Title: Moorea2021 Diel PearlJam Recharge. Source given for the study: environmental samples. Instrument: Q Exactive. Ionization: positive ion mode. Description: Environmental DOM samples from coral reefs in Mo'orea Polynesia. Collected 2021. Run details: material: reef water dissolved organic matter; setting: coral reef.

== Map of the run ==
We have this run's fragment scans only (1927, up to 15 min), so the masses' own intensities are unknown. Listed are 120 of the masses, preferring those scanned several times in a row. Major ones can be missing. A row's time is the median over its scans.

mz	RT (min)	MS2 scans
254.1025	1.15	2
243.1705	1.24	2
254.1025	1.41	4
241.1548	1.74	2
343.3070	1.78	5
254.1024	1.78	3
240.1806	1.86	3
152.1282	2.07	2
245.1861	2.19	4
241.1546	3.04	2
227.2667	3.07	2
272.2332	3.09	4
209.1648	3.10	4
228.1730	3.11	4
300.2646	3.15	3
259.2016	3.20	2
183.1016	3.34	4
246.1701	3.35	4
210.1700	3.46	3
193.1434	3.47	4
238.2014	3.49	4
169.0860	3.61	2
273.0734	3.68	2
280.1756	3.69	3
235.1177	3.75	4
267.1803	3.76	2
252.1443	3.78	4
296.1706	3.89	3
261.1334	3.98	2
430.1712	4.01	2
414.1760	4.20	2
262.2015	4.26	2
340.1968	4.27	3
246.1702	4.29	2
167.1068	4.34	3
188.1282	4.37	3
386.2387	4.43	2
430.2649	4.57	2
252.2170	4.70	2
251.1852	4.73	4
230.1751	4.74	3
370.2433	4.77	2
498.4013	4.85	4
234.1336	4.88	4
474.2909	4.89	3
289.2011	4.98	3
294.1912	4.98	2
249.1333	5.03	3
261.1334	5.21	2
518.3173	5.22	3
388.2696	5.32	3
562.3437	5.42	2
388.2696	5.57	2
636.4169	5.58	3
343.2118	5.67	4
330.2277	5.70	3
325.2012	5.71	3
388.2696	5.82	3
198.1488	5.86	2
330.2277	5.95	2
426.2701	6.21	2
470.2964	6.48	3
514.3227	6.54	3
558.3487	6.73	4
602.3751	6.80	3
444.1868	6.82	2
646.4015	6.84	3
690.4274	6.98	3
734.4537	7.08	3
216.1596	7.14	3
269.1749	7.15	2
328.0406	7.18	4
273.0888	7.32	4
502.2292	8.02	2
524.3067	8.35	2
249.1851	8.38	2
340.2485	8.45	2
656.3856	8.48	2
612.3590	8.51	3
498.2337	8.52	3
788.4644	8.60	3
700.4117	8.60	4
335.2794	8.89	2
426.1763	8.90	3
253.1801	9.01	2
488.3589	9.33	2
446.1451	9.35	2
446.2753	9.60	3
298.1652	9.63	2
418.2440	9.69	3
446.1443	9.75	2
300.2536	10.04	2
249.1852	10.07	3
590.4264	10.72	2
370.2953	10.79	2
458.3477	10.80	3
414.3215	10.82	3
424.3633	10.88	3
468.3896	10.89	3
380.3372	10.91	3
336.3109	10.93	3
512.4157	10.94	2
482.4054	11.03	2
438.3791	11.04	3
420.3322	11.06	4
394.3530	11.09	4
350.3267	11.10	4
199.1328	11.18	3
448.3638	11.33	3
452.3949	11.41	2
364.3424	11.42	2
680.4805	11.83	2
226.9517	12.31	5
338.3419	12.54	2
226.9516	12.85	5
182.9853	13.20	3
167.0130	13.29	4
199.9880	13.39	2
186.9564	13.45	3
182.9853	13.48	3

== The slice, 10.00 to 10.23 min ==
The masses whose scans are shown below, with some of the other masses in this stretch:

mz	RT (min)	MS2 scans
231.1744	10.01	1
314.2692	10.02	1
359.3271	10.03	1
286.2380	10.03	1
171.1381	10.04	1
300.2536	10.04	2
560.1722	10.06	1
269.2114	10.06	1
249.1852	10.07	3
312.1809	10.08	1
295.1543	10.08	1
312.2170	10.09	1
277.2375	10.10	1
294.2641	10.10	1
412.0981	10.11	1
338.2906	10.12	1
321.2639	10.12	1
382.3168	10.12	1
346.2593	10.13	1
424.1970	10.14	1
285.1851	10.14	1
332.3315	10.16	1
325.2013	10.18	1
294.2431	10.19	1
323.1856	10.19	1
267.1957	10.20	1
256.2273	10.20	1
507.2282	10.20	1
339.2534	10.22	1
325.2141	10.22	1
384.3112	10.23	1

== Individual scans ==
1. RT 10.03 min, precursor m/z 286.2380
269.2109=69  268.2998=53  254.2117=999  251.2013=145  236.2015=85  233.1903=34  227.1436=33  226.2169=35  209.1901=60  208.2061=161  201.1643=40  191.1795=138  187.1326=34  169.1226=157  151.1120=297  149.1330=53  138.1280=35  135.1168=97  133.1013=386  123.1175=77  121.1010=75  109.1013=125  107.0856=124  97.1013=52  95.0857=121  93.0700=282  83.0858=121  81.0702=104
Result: Composition C16H32NO3+; not identified further.
Peak formulas, by exact mass: m/z 269.2109 C16H29O3+ loss of NH3 | m/z 254.2117 C15H28NO2+ loss of CH4O | m/z 251.2013 C16H27O2+ loss of H2O + NH3 | m/z 236.2015 C15H26NO+ | m/z 209.1901 C14H25O+ loss of C2H7NO2 | m/z 208.2061 C14H26N+ loss of C2H6O3 | m/z 201.1643 C15H21+ | m/z 191.1795 C14H23+ | m/z 169.1226 C10H17O2+ loss of C6H15NO | m/z 151.1120 C10H15O+ | m/z 149.1330 C11H17+ | m/z 135.1168 C10H15+ | m/z 133.1013 C10H13+ | m/z 123.1175 C9H15+ loss of C7H17NO3 | m/z 121.1010 C9H13+ | m/z 109.1013 C8H13+ loss of C8H19NO3 | m/z 107.0856 C8H11+ | m/z 97.1013 C7H13+ loss of C9H19NO3 | m/z 95.0857 C7H11+ loss of C9H21NO3 | m/z 93.0700 C7H9+ | m/z 83.0858 C6H11+ | m/z 81.0702 C6H9+

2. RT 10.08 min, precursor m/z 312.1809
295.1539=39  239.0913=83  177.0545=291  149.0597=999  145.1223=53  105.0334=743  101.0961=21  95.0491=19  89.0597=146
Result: Composition C16H26NO5+; not identified further. Class: Benzene and substituted derivatives.
Peak formulas, by exact mass: m/z 239.0913 C12H15O5+ loss of C4H11N | m/z 149.0597 C9H9O2+ loss of C7H17NO3 | m/z 145.1223 C8H17O2+ loss of C8H9NO3 | m/z 105.0334 C7H5O+ | m/z 89.0597 C4H9O2+

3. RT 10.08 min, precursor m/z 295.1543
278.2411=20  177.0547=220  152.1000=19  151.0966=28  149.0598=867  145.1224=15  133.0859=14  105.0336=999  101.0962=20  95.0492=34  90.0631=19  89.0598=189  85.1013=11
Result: [M+H]+ of C16H22O5; a weak lead is 2-(2-butoxyethoxy)ethyl 2-oxo-2-phenylacetate, CCCCOCCOCCOC(=O)C(=O)c1ccccc1 or something close to it.
Candidates for C16H22O5 [M+H]+, with the chance of each: 2-(2-butoxyethoxy)ethyl 2-oxo-2-phenylacetate, CCCCOCCOCCOC(=O)C(=O)c1ccccc1, p=0.35 | none of these, p=0.65
Peak formulas, by exact mass: m/z 177.0547 C10H9O3+ loss of C6H14O2 | m/z 149.0598 C9H9O2+ loss of C7H14O3 | m/z 105.0336 C7H5O+ loss of C9H18O4 | m/z 89.0598 C4H9O2+

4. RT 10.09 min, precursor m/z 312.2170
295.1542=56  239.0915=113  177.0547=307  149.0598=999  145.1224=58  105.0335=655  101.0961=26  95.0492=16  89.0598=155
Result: Tentative composition C17H30NO4+.
Peak formulas, by exact mass: m/z 149.0598 C9H9O2+ | m/z 145.1224 C8H17O2+ loss of C9H13NO2 | m/z 105.0335 C7H5O+

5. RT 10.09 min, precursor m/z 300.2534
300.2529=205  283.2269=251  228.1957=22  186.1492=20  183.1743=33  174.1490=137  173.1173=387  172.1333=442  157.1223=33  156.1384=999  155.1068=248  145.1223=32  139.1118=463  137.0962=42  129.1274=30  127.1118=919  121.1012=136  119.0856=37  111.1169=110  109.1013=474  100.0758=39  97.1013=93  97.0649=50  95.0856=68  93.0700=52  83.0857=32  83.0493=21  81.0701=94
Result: Composition C17H34NO3+; not identified further.
Peak formulas, by exact mass: m/z 300.2529 C17H34NO3+ precursor | m/z 283.2269 C17H31O3+ loss of NH3 | m/z 174.1490 C9H20NO2+ loss of C8H14O | m/z 173.1173 C9H17O3+ loss of C8H17N | m/z 172.1333 C9H18NO2+ loss of C8H16O | m/z 156.1384 C9H18NO+ loss of C8H16O2 | m/z 155.1068 C9H15O2+ loss of C8H19NO | m/z 139.1118 C9H15O+ loss of C8H19NO2 | m/z 137.0962 C9H13O+ | m/z 127.1118 C8H15O+ loss of C9H19NO2 | m/z 121.1012 C9H13+ | m/z 111.1169 C8H15+ loss of C9H19NO3 | m/z 109.1013 C8H13+ loss of C9H21NO3 | m/z 97.1013 C7H13+ | m/z 97.0649 C6H9O+ | m/z 95.0856 C7H11+ | m/z 93.0700 C7H9+ | m/z 81.0701 C6H9+

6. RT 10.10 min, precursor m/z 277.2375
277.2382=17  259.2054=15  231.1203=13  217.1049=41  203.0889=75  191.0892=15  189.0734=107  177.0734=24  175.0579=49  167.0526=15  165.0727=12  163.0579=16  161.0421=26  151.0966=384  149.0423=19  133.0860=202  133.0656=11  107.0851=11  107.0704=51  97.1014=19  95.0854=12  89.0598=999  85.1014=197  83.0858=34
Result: [M+H]+ of C15H32O4, probably 2-[2-(2-nonoxyethoxy)ethoxy]ethanol, CCCCCCCCCOCCOCCOCCO. Class: Organooxygen compounds.
Candidates for C15H32O4 [M+H]+, with the chance of each: 2-[2-(2-nonoxyethoxy)ethoxy]ethanol, CCCCCCCCCOCCOCCOCCO, p=0.72 | 2-[2-[2-(2-methyloctoxy)ethoxy]ethoxy]ethanol, CCCCCCC(C)COCCOCCOCCO, p=0.03 | none of these, p=0.25
Peak formulas, by exact mass: m/z 277.2382 C15H33O4+ precursor | m/z 151.0966 C6H15O4+ from *OCCOCCOCCO | m/z 107.0704 C4H11O3+ from *OCCOCCO | m/z 85.1014 C6H13+ from *CCCCCC

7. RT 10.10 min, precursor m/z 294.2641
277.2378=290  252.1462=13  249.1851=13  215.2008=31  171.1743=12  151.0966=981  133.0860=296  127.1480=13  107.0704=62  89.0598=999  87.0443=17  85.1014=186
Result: Comes out with scan 6, and together they fit one molecule, C15H32O4, as [M+H]+ there and [M+NH4]+ here. That would make the ion C15H36NO4+.
Candidates for C15H32O4 [M+NH4]+, with the chance of each: 2-[2-(2-nonoxyethoxy)ethoxy]ethanol, CCCCCCCCCOCCOCCOCCO, p=0.45 | 2-[2-[2-(7-methyloctoxy)ethoxy]ethoxy]ethanol, CC(C)CCCCCCOCCOCCOCCO, p=0.04 | none of these, p=0.51
Peak formulas, by exact mass: m/z 277.2378 C15H33O4+ loss of NH3 | m/z 151.0966 C6H15O4+ loss of C9H21N | m/z 107.0704 C4H11O3+ loss of C11H25NO | m/z 85.1014 C6H13+

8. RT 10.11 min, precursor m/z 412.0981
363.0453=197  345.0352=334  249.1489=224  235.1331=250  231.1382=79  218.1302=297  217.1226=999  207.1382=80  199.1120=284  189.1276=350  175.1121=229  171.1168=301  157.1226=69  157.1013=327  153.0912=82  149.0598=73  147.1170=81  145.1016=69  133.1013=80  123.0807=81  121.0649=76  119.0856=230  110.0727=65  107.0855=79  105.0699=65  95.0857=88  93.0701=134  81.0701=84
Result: By mass alone: 171.1168 C13H15+, 157.1226 C9H17O2+, 157.1013 C12H13+, 147.1170 C11H15+, 145.1016 C11H13+, 133.1013 C10H13+, 123.0807 C8H11O+, 121.0649 C8H9O+, 119.0856 C9H11+, 107.0855 C8H11+, 105.0699 C8H9+, 95.0857 C7H11+, 93.0701 C7H9+, 81.0701 C6H9+. Formula: undetermined. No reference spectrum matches.

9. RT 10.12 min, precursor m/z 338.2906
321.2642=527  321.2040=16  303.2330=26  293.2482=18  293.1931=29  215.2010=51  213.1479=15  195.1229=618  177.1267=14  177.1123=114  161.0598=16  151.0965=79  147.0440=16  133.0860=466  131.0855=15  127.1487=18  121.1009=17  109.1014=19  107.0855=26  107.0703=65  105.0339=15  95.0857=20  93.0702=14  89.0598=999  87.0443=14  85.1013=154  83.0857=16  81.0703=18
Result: C17H40NO5+; most likely C17H36O5 as [M+NH4]+. No structure assigned. Class: Organooxygen compounds.
Candidates for C17H36O5 [M+NH4]+, with the chance of each: 2-[2-[2-(2-nonoxyethoxy)ethoxy]ethoxy]ethanol, CCCCCCCCCOCCOCCOCCOCCO, p=0.34 | 2-[2-[2-[2-(7-methyloctoxy)ethoxy]ethoxy]ethoxy]ethanol, CC(C)CCCCCCOCCOCCOCCOCCO, p=0.06 | none of these, p=0.60
Peak formulas, by exact mass: m/z 321.2642 C17H37O5+ loss of NH3 | m/z 195.1229 C8H19O5+ loss of C9H21N | m/z 151.0965 C6H15O4+ loss of C11H25NO | m/z 107.0703 C4H11O3+ | m/z 85.1013 C6H13+

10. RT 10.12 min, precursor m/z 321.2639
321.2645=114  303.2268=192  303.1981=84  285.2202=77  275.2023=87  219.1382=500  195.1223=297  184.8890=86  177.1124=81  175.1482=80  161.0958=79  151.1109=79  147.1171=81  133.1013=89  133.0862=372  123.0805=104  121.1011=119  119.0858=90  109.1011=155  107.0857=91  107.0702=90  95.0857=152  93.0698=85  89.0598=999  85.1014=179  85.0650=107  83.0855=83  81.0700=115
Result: Elutes with scan 9, and the two masses fit one molecule, C17H36O5, as [M+NH4]+ there and [M+H]+ here. The ion is then C17H37O5+.
Candidates for C17H36O5 [M+H]+, with the chance of each: 2-[2-[2-(2-nonoxyethoxy)ethoxy]ethoxy]ethanol, CCCCCCCCCOCCOCCOCCOCCO, p=0.19 | none of these, p=0.81
Peak formulas, by exact mass: m/z 321.2645 C17H37O5+ precursor | m/z 195.1223 C8H19O5+ loss of C9H18 | m/z 175.1482 C13H19+ | m/z 151.1109 C10H15O+ | m/z 147.1171 C11H15+ | m/z 133.1013 C10H13+ | m/z 123.0805 C8H11O+ | m/z 121.1011 C9H13+ | m/z 119.0858 C9H11+ | m/z 109.1011 C8H13+ | m/z 107.0857 C8H11+ | m/z 107.0702 C4H11O3+ | m/z 95.0857 C7H11+ | m/z 93.0698 C7H9+ | m/z 85.1014 C6H13+ | m/z 85.0650 C5H9O+ | m/z 83.0855 C6H11+ | m/z 81.0700 C6H9+

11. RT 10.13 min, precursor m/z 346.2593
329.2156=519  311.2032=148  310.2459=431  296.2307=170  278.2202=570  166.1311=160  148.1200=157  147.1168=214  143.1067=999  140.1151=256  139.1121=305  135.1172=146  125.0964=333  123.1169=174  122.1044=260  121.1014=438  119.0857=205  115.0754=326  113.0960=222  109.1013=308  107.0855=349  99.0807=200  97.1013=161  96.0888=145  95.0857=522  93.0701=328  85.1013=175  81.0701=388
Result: C18H36NO5+; most likely C18H32O5 as [M+NH4]+. No structure assigned. This scan alone may not settle the call.
Peak formulas, by exact mass: m/z 147.1168 C11H15+ | m/z 143.1067 C8H15O2+ | m/z 139.1121 C9H15O+ | m/z 135.1172 C10H15+ | m/z 125.0964 C8H13O+ | m/z 123.1169 C9H15+ | m/z 121.1014 C9H13+ | m/z 119.0857 C9H11+ | m/z 115.0754 C6H11O2+ | m/z 113.0960 C7H13O+ | m/z 109.1013 C8H13+ | m/z 107.0855 C8H11+ | m/z 99.0807 C6H11O+ | m/z 97.1013 C7H13+ | m/z 95.0857 C7H11+ | m/z 93.0701 C7H9+ | m/z 85.1013 C6H13+ | m/z 81.0701 C6H9+

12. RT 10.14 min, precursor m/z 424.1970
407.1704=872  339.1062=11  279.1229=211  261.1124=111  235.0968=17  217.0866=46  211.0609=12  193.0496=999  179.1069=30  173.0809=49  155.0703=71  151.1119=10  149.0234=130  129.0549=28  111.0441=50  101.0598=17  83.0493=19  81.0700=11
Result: C21H30NO8+; most likely C21H26O8 as [M+NH4]+. No structure assigned. Class: Carboxylic acids and derivatives.
Candidates for C21H26O8 [M+NH4]+, with the chance of each: CC1(C)COC(=O)CCCCC(=O)OCCOC(=O)c2ccccc2C(=O)OC1, p=0.13 | CC1(C)COC(=O)CCCCC(=O)OCCOC(=O)c2ccc(cc2)C(=O)OC1 (in silico), p=0.12 | none of these, p=0.75
Peak formulas, by exact mass: m/z 407.1704 C21H27O8+ loss of NH3 | m/z 279.1229 C15H19O5+ loss of C6H11NO3 | m/z 261.1124 C15H17O4+ loss of C6H13NO4 | m/z 217.0866 C13H13O3+ | m/z 193.0496 C10H9O4+ | m/z 173.0809 C8H13O4+ | m/z 155.0703 C8H11O3+ | m/z 149.0234 C8H5O3+ | m/z 111.0441 C6H7O2+

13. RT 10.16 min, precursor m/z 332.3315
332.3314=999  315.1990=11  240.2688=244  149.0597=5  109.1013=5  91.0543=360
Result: [M]+ of C23H42N; a weak lead is Benzyl-dimethyl-tetradecylammonium, CCCCCCCCCCCCCC[N+](C)(C)Cc1ccccc1 or something close to it.
Candidates for C23H42N [M]+, with the chance of each: Benzyl-dimethyl-tetradecylammonium, CCCCCCCCCCCCCC[N+](C)(C)Cc1ccccc1, p=0.32 | none of these, p=0.68
Peak formulas, by exact mass: m/z 332.3314 C23H42N+ precursor | m/z 240.2688 C16H34N+ loss of C7H8 | m/z 91.0543 C7H7+

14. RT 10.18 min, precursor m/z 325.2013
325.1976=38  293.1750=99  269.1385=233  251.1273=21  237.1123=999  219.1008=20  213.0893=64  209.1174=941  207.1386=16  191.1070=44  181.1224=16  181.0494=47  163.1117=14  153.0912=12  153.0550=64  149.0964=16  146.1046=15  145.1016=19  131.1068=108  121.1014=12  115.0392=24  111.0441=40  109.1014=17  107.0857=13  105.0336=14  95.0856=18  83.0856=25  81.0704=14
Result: C18H29O5+; most likely C18H28O5 as [M+H]+. No structure assigned.
Peak formulas, by exact mass: m/z 325.1976 C18H29O5+ precursor | m/z 293.1750 C17H25O4+ loss of CH4O | m/z 269.1385 C14H21O5+ loss of C4H8 | m/z 237.1123 C13H17O4+ loss of C5H12O | m/z 209.1174 C12H17O3+ loss of C6H12O2 | m/z 191.1070 C12H15O2+ loss of C6H14O3 | m/z 181.0494 C9H9O4+ loss of C9H20O | m/z 153.0550 C8H9O3+ loss of C10H20O2 | m/z 131.1068 C7H15O2+ loss of C11H14O3 | m/z 111.0441 C6H7O2+

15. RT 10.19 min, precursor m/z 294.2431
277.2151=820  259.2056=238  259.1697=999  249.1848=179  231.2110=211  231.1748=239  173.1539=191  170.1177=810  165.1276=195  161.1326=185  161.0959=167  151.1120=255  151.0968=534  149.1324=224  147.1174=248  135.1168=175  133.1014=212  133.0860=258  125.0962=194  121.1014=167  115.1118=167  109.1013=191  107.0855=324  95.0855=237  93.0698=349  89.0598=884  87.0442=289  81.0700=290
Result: Composition C18H32NO2+; not identified further.
Peak formulas, by exact mass: m/z 259.2056 C18H27O+ loss of H2O + NH3 | m/z 249.1848 C16H25O2+ loss of C2H7N | m/z 231.2110 C17H27+ loss of CH5NO2 | m/z 231.1748 C16H23O+ | m/z 173.1539 C10H21O2+ loss of C8H11N | m/z 170.1177 C9H16NO2+ loss of C9H16 | m/z 165.1276 C11H17O+ loss of C7H15NO | m/z 161.1326 C12H17+ loss of C6H15NO2 | m/z 161.0959 C11H13O+ | m/z 151.1120 C10H15O+ loss of C8H17NO | m/z 149.1324 C11H17+ loss of C7H15NO2 | m/z 147.1174 C11H15+ loss of C7H17NO2 | m/z 135.1168 C10H15+ loss of C8H17NO2 | m/z 133.1014 C10H13+ loss of C8H19NO2 | m/z 125.0962 C8H13O+ loss of C10H19NO | m/z 121.1014 C9H13+ loss of C9H19NO2 | m/z 115.1118 C7H15O+ loss of C11H17NO | m/z 109.1013 C8H13+ loss of C10H19NO2 | m/z 107.0855 C8H11+ loss of C10H21NO2 | m/z 95.0855 C7H11+ loss of C11H21NO2 | m/z 93.0698 C7H9+ | m/z 87.0442 C4H7O2+ | m/z 81.0700 C6H9+

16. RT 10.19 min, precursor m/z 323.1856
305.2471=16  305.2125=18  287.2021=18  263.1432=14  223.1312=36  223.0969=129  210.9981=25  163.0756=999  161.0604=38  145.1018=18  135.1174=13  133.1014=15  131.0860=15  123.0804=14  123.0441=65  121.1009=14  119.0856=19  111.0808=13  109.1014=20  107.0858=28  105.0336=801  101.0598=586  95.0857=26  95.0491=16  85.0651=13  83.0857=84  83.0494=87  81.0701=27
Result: C18H27O5+; most likely C18H26O5 as [M+H]+. No structure assigned.
Peak formulas, by exact mass: m/z 223.0969 C12H15O4+ loss of C6H12O | m/z 163.0756 C10H11O2+ loss of C8H16O3 | m/z 123.0441 C7H7O2+ | m/z 105.0336 C7H5O+ | m/z 101.0598 C5H9O2+ | m/z 83.0857 C6H11+ | m/z 83.0494 C5H7O+

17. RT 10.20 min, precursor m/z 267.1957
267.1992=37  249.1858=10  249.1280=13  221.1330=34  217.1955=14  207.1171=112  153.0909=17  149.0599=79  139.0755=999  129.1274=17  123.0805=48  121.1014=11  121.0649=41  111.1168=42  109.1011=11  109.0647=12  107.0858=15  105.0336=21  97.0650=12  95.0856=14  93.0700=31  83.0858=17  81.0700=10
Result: C16H27O3+; most likely C16H26O3 as [M+H]+. No structure assigned.
Peak formulas, by exact mass: m/z 139.0755 C8H11O2+ loss of C8H16O | m/z 123.0805 C8H11O+ loss of C8H16O2 | m/z 121.0649 C8H9O+ loss of C8H18O2 | m/z 111.1168 C8H15+ loss of C8H12O3

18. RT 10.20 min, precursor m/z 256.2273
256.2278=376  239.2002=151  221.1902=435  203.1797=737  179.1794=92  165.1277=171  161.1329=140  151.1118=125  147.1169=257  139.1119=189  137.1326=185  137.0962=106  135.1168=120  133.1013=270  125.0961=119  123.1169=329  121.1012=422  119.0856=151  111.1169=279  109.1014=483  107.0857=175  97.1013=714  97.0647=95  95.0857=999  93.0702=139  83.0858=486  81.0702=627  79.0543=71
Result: Composition C15H30NO2+; not identified further.
Peak formulas, by exact mass: m/z 256.2278 C15H30NO2+ precursor | m/z 239.2002 C15H27O2+ loss of NH3 | m/z 221.1902 C15H25O+ loss of H2O + NH3 | m/z 203.1797 C15H23+ loss of 2 H2O + NH3 | m/z 179.1794 C13H23+ loss of C2H7NO2 | m/z 161.1329 C12H17+ | m/z 139.1119 C9H15O+ loss of C6H15NO | m/z 137.1326 C10H17+ loss of C5H13NO2 | m/z 137.0962 C9H13O+ | m/z 135.1168 C10H15+ | m/z 133.1013 C10H13+ | m/z 125.0961 C8H13O+ loss of C7H17NO | m/z 123.1169 C9H15+ loss of C6H15NO2 | m/z 121.1012 C9H13+ | m/z 119.0856 C9H11+ | m/z 111.1169 C8H15+ loss of C7H15NO2 | m/z 109.1014 C8H13+ loss of C7H17NO2 | m/z 107.0857 C8H11+ | m/z 97.1013 C7H13+ loss of C8H17NO2 | m/z 97.0647 C6H9O+ loss of C9H21NO | m/z 95.0857 C7H11+ loss of C8H19NO2 | m/z 93.0702 C7H9+ | m/z 83.0858 C6H11+ loss of C9H19NO2 | m/z 81.0702 C6H9+ loss of C9H21NO2 | m/z 79.0543 C6H7+

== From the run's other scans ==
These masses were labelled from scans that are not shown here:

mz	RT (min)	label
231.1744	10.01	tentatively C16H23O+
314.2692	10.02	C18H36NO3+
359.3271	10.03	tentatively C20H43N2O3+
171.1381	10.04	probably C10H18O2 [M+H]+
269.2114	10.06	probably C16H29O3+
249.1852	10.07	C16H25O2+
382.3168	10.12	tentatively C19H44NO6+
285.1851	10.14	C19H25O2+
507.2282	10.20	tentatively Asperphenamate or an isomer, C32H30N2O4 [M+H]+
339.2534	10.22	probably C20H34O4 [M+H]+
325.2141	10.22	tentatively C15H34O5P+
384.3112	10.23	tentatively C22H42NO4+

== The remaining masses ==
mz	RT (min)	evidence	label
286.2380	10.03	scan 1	C16H32NO3+
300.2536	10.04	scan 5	C17H34NO3+
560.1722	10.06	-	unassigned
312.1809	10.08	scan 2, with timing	probably [M+NH4]+ of the molecule that gives 295.1543 (C16H22O5)
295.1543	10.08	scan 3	tentatively 2-(2-butoxyethoxy)ethyl 2-oxo-2-phenylacetate or an isomer, C16H22O5 [M+H]+
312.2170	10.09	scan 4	tentatively C17H30NO4+
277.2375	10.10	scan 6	likely 2-[2-(2-nonoxyethoxy)ethoxy]ethanol, C15H32O4 [M+H]+, usually a lab contaminant
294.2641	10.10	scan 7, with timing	probably [M+NH4]+ of the molecule that gives 277.2375 (likely 2-[2-(2-nonoxyethoxy)ethoxy]ethanol), usually a lab contaminant
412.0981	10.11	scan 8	unassigned
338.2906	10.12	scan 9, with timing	probably [M+NH4]+ of the molecule that gives 321.2639 (C17H36O5)
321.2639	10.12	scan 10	probably C17H36O5 [M+H]+
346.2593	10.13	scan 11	probably C18H32O5 [M+NH4]+
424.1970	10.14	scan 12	probably C21H26O8 [M+NH4]+
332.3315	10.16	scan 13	tentatively Benzyl-dimethyl-tetradecylammonium or an isomer, C23H42N [M]+, usually a lab contaminant
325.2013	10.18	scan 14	probably C18H28O5 [M+H]+
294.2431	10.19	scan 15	C18H32NO2+
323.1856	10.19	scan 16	probably C18H26O5 [M+H]+
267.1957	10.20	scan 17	probably C16H26O3 [M+H]+
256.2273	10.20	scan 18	C15H30NO2+

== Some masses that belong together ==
- At 10.08 min, 2 masses probably come from one molecule, tentatively 2-(2-butoxyethoxy)ethyl 2-oxo-2-phenylacetate or an isomer (C16H22O5): 295.1543 [M+H]+ and 312.1809 [M+NH4]+.
- At 10.10 min, 2 masses probably come from one molecule, likely 2-[2-(2-nonoxyethoxy)ethoxy]ethanol (C15H32O4), usually a lab contaminant: 277.2375 [M+H]+ and 294.2641 [M+NH4]+.
- At 10.12 min, 2 masses probably come from one molecule, C17H36O5: 321.2639 [M+H]+ and 338.2906 [M+NH4]+.